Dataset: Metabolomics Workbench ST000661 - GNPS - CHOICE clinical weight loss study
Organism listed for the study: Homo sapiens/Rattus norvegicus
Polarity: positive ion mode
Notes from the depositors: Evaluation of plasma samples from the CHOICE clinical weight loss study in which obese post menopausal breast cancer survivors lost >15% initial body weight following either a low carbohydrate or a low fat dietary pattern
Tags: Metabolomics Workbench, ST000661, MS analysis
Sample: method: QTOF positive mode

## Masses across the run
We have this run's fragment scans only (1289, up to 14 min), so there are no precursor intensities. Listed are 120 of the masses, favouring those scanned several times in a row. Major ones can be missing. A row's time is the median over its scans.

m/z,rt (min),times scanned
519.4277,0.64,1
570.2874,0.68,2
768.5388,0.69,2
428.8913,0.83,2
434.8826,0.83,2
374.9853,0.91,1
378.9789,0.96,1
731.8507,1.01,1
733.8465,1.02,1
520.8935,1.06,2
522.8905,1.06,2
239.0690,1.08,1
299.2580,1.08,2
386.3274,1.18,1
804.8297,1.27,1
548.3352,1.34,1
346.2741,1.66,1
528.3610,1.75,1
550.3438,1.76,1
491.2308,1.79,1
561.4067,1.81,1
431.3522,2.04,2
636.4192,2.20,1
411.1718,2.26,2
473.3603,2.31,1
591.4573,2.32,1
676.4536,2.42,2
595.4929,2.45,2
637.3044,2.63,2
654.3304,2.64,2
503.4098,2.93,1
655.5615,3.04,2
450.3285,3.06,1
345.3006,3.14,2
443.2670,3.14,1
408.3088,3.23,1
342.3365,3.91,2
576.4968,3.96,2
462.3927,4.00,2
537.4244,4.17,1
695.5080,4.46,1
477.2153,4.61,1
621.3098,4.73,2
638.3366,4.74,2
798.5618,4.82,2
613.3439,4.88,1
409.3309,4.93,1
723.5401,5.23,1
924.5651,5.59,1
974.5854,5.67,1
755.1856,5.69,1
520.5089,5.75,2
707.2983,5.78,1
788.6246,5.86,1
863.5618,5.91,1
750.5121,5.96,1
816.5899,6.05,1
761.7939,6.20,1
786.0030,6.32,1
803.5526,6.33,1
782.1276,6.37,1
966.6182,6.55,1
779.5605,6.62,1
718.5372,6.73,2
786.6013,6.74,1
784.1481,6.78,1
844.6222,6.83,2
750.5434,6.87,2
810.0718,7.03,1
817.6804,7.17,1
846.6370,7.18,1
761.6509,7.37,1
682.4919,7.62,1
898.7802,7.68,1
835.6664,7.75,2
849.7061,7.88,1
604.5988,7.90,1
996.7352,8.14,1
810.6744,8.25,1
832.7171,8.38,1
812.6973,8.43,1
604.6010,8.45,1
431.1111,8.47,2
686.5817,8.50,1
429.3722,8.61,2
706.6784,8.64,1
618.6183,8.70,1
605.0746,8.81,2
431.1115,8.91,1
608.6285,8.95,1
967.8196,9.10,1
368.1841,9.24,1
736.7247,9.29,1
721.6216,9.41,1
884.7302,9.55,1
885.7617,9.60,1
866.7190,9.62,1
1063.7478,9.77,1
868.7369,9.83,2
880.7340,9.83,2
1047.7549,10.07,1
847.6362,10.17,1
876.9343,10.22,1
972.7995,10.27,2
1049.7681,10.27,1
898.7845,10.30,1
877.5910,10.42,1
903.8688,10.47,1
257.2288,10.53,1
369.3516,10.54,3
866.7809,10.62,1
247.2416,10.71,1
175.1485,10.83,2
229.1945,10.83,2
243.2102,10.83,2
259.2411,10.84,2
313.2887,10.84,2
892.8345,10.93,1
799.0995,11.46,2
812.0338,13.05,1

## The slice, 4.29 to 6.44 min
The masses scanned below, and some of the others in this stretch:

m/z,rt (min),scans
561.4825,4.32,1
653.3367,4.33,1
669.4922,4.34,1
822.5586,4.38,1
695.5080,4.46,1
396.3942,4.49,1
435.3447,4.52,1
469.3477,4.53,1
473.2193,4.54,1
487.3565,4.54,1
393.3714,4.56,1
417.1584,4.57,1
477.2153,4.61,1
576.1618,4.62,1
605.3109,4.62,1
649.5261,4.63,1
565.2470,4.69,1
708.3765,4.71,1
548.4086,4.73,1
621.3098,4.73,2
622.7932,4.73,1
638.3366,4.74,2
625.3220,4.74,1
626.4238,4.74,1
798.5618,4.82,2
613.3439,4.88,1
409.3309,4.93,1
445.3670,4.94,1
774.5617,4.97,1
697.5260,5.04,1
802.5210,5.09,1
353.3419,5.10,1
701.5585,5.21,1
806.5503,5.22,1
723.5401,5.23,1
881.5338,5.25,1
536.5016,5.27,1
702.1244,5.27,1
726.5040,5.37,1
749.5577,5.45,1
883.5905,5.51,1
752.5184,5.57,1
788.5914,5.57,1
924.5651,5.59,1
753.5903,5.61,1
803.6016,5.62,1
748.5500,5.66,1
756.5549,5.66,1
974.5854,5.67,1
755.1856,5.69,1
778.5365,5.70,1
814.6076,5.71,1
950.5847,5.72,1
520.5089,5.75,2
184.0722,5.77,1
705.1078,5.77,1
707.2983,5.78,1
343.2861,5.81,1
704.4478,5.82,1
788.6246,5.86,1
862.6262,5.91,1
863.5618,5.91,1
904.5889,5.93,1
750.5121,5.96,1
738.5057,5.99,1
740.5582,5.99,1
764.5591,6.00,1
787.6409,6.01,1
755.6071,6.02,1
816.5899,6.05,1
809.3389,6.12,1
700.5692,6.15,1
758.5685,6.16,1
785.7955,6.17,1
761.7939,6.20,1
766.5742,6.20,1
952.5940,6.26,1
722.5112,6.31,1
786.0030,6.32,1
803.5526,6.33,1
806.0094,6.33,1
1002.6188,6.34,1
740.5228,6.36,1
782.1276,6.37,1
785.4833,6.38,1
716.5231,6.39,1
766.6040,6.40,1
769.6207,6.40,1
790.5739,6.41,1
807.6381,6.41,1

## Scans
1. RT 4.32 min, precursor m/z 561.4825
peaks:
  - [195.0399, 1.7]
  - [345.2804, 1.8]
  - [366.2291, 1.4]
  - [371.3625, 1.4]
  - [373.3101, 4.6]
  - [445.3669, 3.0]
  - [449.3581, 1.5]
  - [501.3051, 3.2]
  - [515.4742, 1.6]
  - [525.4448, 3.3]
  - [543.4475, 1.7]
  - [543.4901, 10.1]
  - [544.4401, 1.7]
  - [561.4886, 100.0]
No annotation.

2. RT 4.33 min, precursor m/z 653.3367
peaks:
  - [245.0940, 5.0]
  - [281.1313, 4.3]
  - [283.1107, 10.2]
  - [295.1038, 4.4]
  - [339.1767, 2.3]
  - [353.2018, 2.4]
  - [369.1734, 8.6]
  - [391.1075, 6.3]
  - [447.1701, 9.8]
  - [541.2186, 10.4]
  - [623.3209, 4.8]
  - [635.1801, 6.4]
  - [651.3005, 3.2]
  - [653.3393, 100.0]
Ion formula probably C33H50N4NaO6S+. This scan alone may not settle the call. Confidence 0.63.
Structure candidates for C33H50N4O6S [M+Na]+, most likely first:
- Remikiren, CC(C)(C)S(=O)(=O)CC(Cc1ccccc1)C(=O)NC(Cc1cnc[nH]1)C(=O)NC(CC1CCCCC1)C(O)C(O)C1CC1, p=27%
- something else, p=73%
Assigned peaks:
- m/z 653.3393 precursor
- m/z 295.1038 C12H15N4O5+

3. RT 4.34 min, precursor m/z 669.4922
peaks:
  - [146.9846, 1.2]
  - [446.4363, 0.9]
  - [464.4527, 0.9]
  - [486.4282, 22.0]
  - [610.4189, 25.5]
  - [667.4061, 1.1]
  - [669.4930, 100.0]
Ion formula probably C35H71N2NaO6P+.

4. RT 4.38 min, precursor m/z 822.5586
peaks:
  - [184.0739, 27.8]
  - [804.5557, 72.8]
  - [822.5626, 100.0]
Probably PC 38:6;O, C46H80NO9P, as [M+H]+. Confidence 0.83.
Assigned peaks:
- m/z 822.5626 precursor
- m/z 804.5557 C46H79NO8P+
- m/z 184.0739 C5H15NO4P+

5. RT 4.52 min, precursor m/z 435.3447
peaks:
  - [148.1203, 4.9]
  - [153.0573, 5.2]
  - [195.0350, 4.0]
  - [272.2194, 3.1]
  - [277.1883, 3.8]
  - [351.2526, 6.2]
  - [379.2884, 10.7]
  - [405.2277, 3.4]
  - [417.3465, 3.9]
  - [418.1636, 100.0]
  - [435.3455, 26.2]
Ion formula probably C27H47O4+. This scan alone may not settle the call. Much of the strong signal is not assigned to this ion.

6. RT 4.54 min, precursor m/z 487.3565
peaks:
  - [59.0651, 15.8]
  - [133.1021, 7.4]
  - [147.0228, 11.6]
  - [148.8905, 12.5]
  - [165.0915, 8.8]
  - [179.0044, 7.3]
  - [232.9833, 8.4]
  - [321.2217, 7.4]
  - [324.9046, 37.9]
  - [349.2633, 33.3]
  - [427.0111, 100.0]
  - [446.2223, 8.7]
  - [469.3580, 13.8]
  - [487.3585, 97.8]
Low-mass fragments fit 133.1021 C10H13+.

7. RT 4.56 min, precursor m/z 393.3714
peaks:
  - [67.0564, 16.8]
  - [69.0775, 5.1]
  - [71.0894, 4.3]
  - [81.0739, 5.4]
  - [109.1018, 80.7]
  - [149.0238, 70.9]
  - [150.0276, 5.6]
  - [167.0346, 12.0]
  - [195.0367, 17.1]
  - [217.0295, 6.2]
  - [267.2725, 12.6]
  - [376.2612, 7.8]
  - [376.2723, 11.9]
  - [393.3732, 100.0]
Ion formula probably C26H49O2+. This scan alone may not settle the call.

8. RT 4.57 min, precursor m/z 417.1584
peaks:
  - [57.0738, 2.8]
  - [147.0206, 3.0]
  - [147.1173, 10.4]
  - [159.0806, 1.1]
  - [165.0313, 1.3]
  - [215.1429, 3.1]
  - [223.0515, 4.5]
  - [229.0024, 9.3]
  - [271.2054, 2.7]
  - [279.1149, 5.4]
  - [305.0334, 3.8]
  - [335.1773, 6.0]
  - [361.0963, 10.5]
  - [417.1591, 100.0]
[M+H]+ of C19H30O6P2, probably CC(C)(C)c1ccc(OP2OCC3(COP(O)OC3)CO2)c(C(C)(C)C)c1. Confidence 0.79. Class: Benzene and substituted derivatives.
Structure candidates for C19H30O6P2 [M+H]+, most likely first:
- CC(C)(C)c1ccc(OP2OCC3(COP(O)OC3)CO2)c(C(C)(C)C)c1, p=79%
- something else, p=21%
Assigned peaks:
- m/z 417.1591 precursor
- m/z 361.0963 C15H23O6P2+
- m/z 335.1773 C19H28O3P+
- m/z 305.0334 C11H15O6P2+
- m/z 279.1149 C15H20O3P+
- m/z 229.0024 C5H11O6P2+ from *OP1OCC2(COP(O)OC2)CO1
- m/z 223.0515 C11H12O3P+
- m/z 215.1429 C15H19O+
- m/z 159.0806 C11H11O+
- m/z 147.1173 C11H15+
- m/z 147.0206 C5H8O3P+

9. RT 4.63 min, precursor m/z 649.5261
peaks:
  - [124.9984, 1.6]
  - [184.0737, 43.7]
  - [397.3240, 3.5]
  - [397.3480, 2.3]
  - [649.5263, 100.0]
C35H74N2O6P+; most likely C35H73N2O6P as [M+H]+. No structure assigned. Confidence 0.82.
Assigned peaks:
- m/z 649.5263 precursor
- m/z 184.0737 C5H15NO4P+

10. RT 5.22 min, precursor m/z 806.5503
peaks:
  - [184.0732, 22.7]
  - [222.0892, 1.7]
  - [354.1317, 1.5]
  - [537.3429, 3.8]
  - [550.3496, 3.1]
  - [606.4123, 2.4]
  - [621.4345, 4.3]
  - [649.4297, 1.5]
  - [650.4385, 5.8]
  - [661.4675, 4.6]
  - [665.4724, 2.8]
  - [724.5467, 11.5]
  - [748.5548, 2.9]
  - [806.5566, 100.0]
Ion formula probably C42H81NO11P+. Confidence 0.51.
Assigned peaks:
- m/z 806.5566 precursor
- m/z 650.4385 C33H65NO9P+
- m/z 606.4123 C31H61NO8P+
- m/z 550.3496 C27H53NO8P+
- m/z 354.1317 C13H25NO8P+
- m/z 222.0892 C8H17NO4P+
- m/z 184.0732 C5H15NO4P+

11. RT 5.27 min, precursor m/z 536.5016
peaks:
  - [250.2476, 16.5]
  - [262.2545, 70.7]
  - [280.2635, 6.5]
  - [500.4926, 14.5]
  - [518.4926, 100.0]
C34H66NO3+; most likely C34H65NO3 as [M+H]+. No structure assigned. Confidence 0.99.
Assigned peaks:
- m/z 518.4926 C34H64NO2+
- m/z 280.2635 C18H34NO+
- m/z 262.2545 C18H32N+

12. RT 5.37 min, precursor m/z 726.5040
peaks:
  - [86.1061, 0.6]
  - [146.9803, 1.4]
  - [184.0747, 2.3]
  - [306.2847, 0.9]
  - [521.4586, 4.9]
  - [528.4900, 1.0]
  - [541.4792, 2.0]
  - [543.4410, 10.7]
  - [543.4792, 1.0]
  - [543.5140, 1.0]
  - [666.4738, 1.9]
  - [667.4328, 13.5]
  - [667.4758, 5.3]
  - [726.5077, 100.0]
Lipid PC 30:1 (C38H74NO8P, [M+Na]+); chains and positions are not fixed. Confidence 0.94.
Assigned peaks:
- m/z 726.5077 precursor
- m/z 667.4328 C35H65NaO8P+
- m/z 543.4792 C36H63O3+
- m/z 521.4586 C33H61O4+

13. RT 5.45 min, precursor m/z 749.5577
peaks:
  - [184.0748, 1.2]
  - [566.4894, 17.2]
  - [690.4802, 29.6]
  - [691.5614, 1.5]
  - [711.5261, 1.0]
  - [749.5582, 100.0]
Ion formula probably C41H79N2NaO6P+. This ion alone may not settle the call.

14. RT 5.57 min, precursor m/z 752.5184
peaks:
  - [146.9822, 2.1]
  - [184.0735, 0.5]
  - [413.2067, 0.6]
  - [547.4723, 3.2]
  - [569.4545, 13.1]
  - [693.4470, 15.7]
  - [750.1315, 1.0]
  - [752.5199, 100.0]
C40H76NNaO8P+; most likely C40H76NO8P as [M+Na]+. No structure assigned. Confidence 0.95.
Assigned peaks:
- m/z 752.5199 precursor
- m/z 693.4470 C37H67NaO8P+
- m/z 146.9822 C2H5NaO4P+

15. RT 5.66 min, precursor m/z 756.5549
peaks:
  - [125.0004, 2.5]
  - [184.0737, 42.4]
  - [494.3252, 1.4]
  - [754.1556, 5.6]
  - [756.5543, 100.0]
[M+H]+ of PC 34:3, C42H78NO8P (rule-based lipid annotation).
Assigned peaks:
- m/z 756.5543 precursor
- m/z 184.0737 C5H15NO4P+
- m/z 125.0004 C2H6O4P+

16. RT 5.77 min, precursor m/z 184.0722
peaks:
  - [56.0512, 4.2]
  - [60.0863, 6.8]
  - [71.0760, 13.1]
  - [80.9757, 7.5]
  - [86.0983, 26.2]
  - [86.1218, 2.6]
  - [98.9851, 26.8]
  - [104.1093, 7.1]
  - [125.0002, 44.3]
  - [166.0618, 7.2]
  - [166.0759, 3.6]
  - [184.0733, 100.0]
Composition C5H15NO4P+; not identified further. This scan alone may not settle the call. Confidence 0.98.
Assigned peaks:
- m/z 184.0733 precursor
- m/z 125.0002 C2H6O4P+
- m/z 98.9851 H4O4P+

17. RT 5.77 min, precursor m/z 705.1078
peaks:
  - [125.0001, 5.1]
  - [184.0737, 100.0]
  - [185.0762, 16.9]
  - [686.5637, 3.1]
Level 4: C21H23F3N6O18 | [M+H]+.

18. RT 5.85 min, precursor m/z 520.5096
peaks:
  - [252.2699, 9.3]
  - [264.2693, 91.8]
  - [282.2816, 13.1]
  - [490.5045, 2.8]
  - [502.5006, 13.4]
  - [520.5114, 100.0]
Composition C34H66NO2+; not identified further. Confidence 1.00.
Assigned peaks:
- m/z 520.5114 precursor
- m/z 502.5006 C34H64NO+
- m/z 264.2693 C18H34N+
- m/z 252.2699 C17H34N+

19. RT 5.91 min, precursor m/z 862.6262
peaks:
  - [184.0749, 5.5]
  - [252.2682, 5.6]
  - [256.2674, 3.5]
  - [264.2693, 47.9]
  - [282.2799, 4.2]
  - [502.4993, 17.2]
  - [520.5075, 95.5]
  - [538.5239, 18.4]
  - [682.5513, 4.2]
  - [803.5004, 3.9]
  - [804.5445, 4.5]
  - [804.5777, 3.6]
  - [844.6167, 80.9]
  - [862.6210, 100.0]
Lipid Hex2Cer 18:1;O2/16:0 (C46H87NO13, [M+H]+), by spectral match.
Assigned peaks:
- m/z 862.6210 precursor
- m/z 844.6167 C46H86NO12+
- m/z 282.2799 C18H36NO+
- m/z 264.2693 C18H34N+
- m/z 252.2682 C17H34N+

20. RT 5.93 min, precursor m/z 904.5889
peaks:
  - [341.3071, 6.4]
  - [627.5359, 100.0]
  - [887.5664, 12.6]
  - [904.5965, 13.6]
C47H87NO13P+; most likely C47H83O13P as [M+NH4]+. No structure assigned. Confidence 0.99.
Assigned peaks:
- m/z 904.5965 precursor
- m/z 887.5664 C47H84O13P+
- m/z 627.5359 C41H71O4+
- m/z 341.3071 C21H41O3+

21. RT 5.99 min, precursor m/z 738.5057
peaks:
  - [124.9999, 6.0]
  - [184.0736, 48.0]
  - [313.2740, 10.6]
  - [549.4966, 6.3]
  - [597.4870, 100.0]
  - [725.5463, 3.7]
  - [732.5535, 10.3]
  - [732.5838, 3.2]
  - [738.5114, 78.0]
Composition C41H73NO8P+; not identified further.

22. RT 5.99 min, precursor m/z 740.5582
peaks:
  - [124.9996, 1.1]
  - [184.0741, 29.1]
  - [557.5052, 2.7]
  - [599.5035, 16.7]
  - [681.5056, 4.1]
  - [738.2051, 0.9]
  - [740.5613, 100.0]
ether phosphatidylcholine; PC O-34:4; C42H78NO7P; [M+H]+. Only the total of carbons and double bonds is known.
Assigned peaks:
- m/z 740.5613 precursor
- m/z 599.5035 C39H67O4+
- m/z 557.5052 C34H70O3P+
- m/z 184.0741 C5H15NO4P+

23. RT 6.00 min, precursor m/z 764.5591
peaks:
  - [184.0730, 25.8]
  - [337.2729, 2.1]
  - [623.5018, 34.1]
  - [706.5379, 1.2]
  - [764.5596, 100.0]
[M+H]+ of PC O-36:6, C44H78NO7P (rule-based lipid annotation).
Assigned peaks:
- m/z 764.5596 precursor
- m/z 623.5018 C34H72O7P+
- m/z 184.0730 C5H15NO4P+

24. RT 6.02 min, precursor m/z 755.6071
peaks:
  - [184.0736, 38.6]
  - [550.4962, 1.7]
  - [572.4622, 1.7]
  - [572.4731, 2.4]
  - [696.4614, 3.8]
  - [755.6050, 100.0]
Lipid: SM 38:3;O2 (C43H83N2O6P, [M+H]+). Only the total of carbons and double bonds is known.
Assigned peaks:
- m/z 755.6050 precursor
- m/z 550.4962 C31H69NO4P+
- m/z 184.0736 C5H15NO4P+

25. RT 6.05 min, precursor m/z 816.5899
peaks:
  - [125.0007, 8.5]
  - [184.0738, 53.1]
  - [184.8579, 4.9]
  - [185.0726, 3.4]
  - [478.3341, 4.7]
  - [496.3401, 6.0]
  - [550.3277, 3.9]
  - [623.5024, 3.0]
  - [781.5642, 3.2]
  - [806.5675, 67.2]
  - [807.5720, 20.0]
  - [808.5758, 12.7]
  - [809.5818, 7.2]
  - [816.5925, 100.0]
Lipid: PC O-40:8 (C48H82NO7P, [M+H]+). Sum composition; the individual chains are not resolved.
Assigned peaks:
- m/z 816.5925 precursor
- m/z 496.3401 C24H51NO7P+
- m/z 478.3341 C31H44NO3+
- m/z 184.0738 C5H15NO4P+
- m/z 125.0007 C2H6O4P+

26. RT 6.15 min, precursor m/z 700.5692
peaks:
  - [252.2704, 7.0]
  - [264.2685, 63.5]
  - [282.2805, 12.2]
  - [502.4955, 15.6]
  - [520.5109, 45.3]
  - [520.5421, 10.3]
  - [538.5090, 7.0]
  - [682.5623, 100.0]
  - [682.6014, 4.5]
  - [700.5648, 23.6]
[M+H]+ of HexCer 18:1;O2/16:0, C40H77NO8 (rule-based lipid annotation).
Assigned peaks:
- m/z 682.5623 C40H76NO7+
- m/z 520.5109 C34H66NO2+
- m/z 282.2805 C18H36NO+
- m/z 264.2685 C18H34N+
- m/z 252.2704 C17H34N+

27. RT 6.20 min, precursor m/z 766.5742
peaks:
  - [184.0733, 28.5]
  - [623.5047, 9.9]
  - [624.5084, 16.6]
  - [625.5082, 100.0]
Ion formula probably C44H81NO7P+. This scan alone may not settle the call. Confidence 0.80.
Assigned peaks:
- m/z 184.0733 C5H15NO4P+

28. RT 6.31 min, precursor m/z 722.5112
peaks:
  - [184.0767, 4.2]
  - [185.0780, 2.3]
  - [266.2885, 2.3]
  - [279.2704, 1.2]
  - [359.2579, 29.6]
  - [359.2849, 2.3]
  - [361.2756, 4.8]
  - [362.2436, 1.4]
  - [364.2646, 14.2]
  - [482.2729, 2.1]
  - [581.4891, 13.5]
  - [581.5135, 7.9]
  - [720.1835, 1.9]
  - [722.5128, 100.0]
Composition C41H73NO7P+; not identified further. Confidence 1.00.
Assigned peaks:
- m/z 722.5128 precursor
- m/z 364.2646 C25H34NO+
- m/z 361.2756 C23H37O3+
- m/z 359.2579 C23H35O3+
- m/z 279.2704 C19H35O+
- m/z 184.0767 C12H10NO+

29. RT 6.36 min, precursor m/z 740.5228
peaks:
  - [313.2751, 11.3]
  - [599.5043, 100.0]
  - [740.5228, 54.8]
Composition C41H75NO8P+; not identified further. Confidence 1.00.
Assigned peaks:
- m/z 740.5228 precursor
- m/z 599.5043 C39H67O4+
- m/z 313.2751 C19H37O3+

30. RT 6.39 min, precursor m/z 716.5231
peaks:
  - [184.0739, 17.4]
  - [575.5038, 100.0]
Composition C39H75NO8P+; not identified further. Confidence 0.95.
Assigned peaks:
- m/z 575.5038 C37H67O4+
- m/z 184.0739 C5H15NO4P+

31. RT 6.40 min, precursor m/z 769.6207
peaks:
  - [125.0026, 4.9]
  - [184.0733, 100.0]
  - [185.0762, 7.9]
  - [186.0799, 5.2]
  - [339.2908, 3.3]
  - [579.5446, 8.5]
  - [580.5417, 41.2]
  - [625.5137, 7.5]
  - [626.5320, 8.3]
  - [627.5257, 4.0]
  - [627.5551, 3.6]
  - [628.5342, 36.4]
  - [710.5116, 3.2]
Precursor ion composition C44H86N2O6P+; no structure assigned.
Assigned peaks:
- m/z 626.5320 C37H73NO4P+
- m/z 184.0733 C5H15NO4P+

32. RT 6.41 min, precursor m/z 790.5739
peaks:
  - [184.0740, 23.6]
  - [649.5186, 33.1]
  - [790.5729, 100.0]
ether phosphatidylcholine; PC O-38:7; C46H80NO7P; [M+H]+.
Assigned peaks:
- m/z 790.5729 precursor
- m/z 184.0740 C5H15NO4P+

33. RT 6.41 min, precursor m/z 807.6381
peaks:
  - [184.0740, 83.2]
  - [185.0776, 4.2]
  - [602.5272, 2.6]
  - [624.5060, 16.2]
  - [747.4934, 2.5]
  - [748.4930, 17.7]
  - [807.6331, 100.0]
A weak lead: SM 42:5;O2, C47H87N2O6P, [M+H]+. Confidence 0.69.
Assigned peaks:
- m/z 807.6331 precursor
- m/z 184.0740 C5H15NO4P+

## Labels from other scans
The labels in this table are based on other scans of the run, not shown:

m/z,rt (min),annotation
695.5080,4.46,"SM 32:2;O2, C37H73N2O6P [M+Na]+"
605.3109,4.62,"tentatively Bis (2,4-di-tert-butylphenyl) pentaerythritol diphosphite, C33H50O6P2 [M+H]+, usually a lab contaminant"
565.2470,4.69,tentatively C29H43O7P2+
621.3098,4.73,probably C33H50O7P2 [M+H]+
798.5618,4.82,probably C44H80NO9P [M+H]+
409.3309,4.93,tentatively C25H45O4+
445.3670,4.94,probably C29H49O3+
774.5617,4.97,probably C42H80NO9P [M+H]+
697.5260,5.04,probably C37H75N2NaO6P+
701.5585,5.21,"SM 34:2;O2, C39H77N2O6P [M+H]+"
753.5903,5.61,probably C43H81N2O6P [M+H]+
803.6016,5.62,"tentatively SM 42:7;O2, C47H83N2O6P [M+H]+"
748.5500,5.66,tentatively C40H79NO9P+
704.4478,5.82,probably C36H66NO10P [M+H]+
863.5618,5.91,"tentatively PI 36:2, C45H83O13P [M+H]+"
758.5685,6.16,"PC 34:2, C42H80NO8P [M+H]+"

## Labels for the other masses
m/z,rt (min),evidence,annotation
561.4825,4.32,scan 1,unknown
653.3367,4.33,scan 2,tentatively C33H50N4NaO6S+
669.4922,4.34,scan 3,tentatively C35H71N2NaO6P+
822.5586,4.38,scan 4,"likely PC 38:6;O, C46H80NO9P [M+H]+"
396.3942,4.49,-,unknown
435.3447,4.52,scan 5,tentatively C27H47O4+ (the spectrum may be mixed)
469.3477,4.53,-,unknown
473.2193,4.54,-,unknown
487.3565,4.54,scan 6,unknown
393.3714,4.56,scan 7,tentatively C26H49O2+
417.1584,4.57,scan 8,"likely CC(C)(C)c1ccc(OP2OCC3(COP(O)OC3)CO2)c(C(C)(C)C)c1, C19H30O6P2 [M+H]+, usually a lab contaminant"
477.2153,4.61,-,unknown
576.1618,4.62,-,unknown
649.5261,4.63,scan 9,probably C35H73N2O6P [M+H]+
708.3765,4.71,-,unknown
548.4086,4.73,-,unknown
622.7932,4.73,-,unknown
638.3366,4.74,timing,probably [M+NH4]+ of the molecule that gives 621.3098 (C33H50O7P2)
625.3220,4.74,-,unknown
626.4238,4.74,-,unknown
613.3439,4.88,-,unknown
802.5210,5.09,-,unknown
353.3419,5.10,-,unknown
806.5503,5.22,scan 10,tentatively C42H81NO11P+
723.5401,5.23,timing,probably [M+Na]+ of the molecule that gives 701.5585 (SM 34:2;O2)
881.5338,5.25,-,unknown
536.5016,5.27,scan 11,probably C34H65NO3 [M+H]+
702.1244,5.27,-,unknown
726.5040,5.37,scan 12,"PC 30:1, C38H74NO8P [M+Na]+"
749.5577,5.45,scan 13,tentatively C41H79N2NaO6P+
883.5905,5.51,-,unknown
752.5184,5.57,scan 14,probably C40H76NO8P [M+Na]+
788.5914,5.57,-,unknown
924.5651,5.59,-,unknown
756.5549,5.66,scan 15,"PC 34:3, C42H78NO8P [M+H]+"
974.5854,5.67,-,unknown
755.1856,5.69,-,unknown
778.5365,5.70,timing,probably [M+Na]+ of the molecule that gives 756.5549 (PC 34:3)
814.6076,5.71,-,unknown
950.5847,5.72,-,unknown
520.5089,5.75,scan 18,C34H66NO2+
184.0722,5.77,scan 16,probably C5H15NO4P+
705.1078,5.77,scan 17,probably C21H23F3N6O18 [M+H]+
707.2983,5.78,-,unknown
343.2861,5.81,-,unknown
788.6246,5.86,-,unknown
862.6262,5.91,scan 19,"putatively Hex2Cer 18:1;O2/16:0, C46H87NO13 [M+H]+"
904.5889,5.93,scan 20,probably C47H83O13P [M+NH4]+
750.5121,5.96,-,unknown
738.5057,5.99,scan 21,probably C41H73NO8P+
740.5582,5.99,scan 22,"PC O-34:4, C42H78NO7P [M+H]+"
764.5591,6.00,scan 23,"PC O-36:6, C44H78NO7P [M+H]+"
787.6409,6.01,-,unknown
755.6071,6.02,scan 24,"SM 38:3;O2, C43H83N2O6P [M+H]+"
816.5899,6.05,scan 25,"PC O-40:8, C48H82NO7P [M+H]+"
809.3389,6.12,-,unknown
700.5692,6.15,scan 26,"HexCer 18:1;O2/16:0, C40H77NO8 [M+H]+"
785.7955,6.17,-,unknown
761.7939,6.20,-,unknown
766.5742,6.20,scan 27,tentatively C44H81NO7P+
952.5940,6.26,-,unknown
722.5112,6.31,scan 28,C41H73NO7P+
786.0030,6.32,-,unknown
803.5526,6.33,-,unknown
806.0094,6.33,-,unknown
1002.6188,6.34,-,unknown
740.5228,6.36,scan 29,C41H75NO8P+
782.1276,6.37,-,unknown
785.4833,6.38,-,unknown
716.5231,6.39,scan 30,C39H75NO8P+
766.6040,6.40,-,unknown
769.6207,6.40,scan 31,C44H86N2O6P+
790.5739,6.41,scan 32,"PC O-38:7, C46H80NO7P [M+H]+"
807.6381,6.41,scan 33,"tentatively SM 42:5;O2, C47H87N2O6P [M+H]+"

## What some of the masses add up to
- At 4.73 min, 2 masses probably come from one molecule, C33H50O7P2: 621.3098 [M+H]+ and 638.3366 [M+NH4]+.
- At 5.21 min, 2 masses probably come from one molecule, SM 34:2;O2 (C39H77N2O6P): 701.5585 [M+H]+ and 723.5401 [M+Na]+.
- At 5.66 min, 2 masses probably come from one molecule, PC 34:3 (C42H78NO8P): 756.5549 [M+H]+ and 778.5365 [M+Na]+.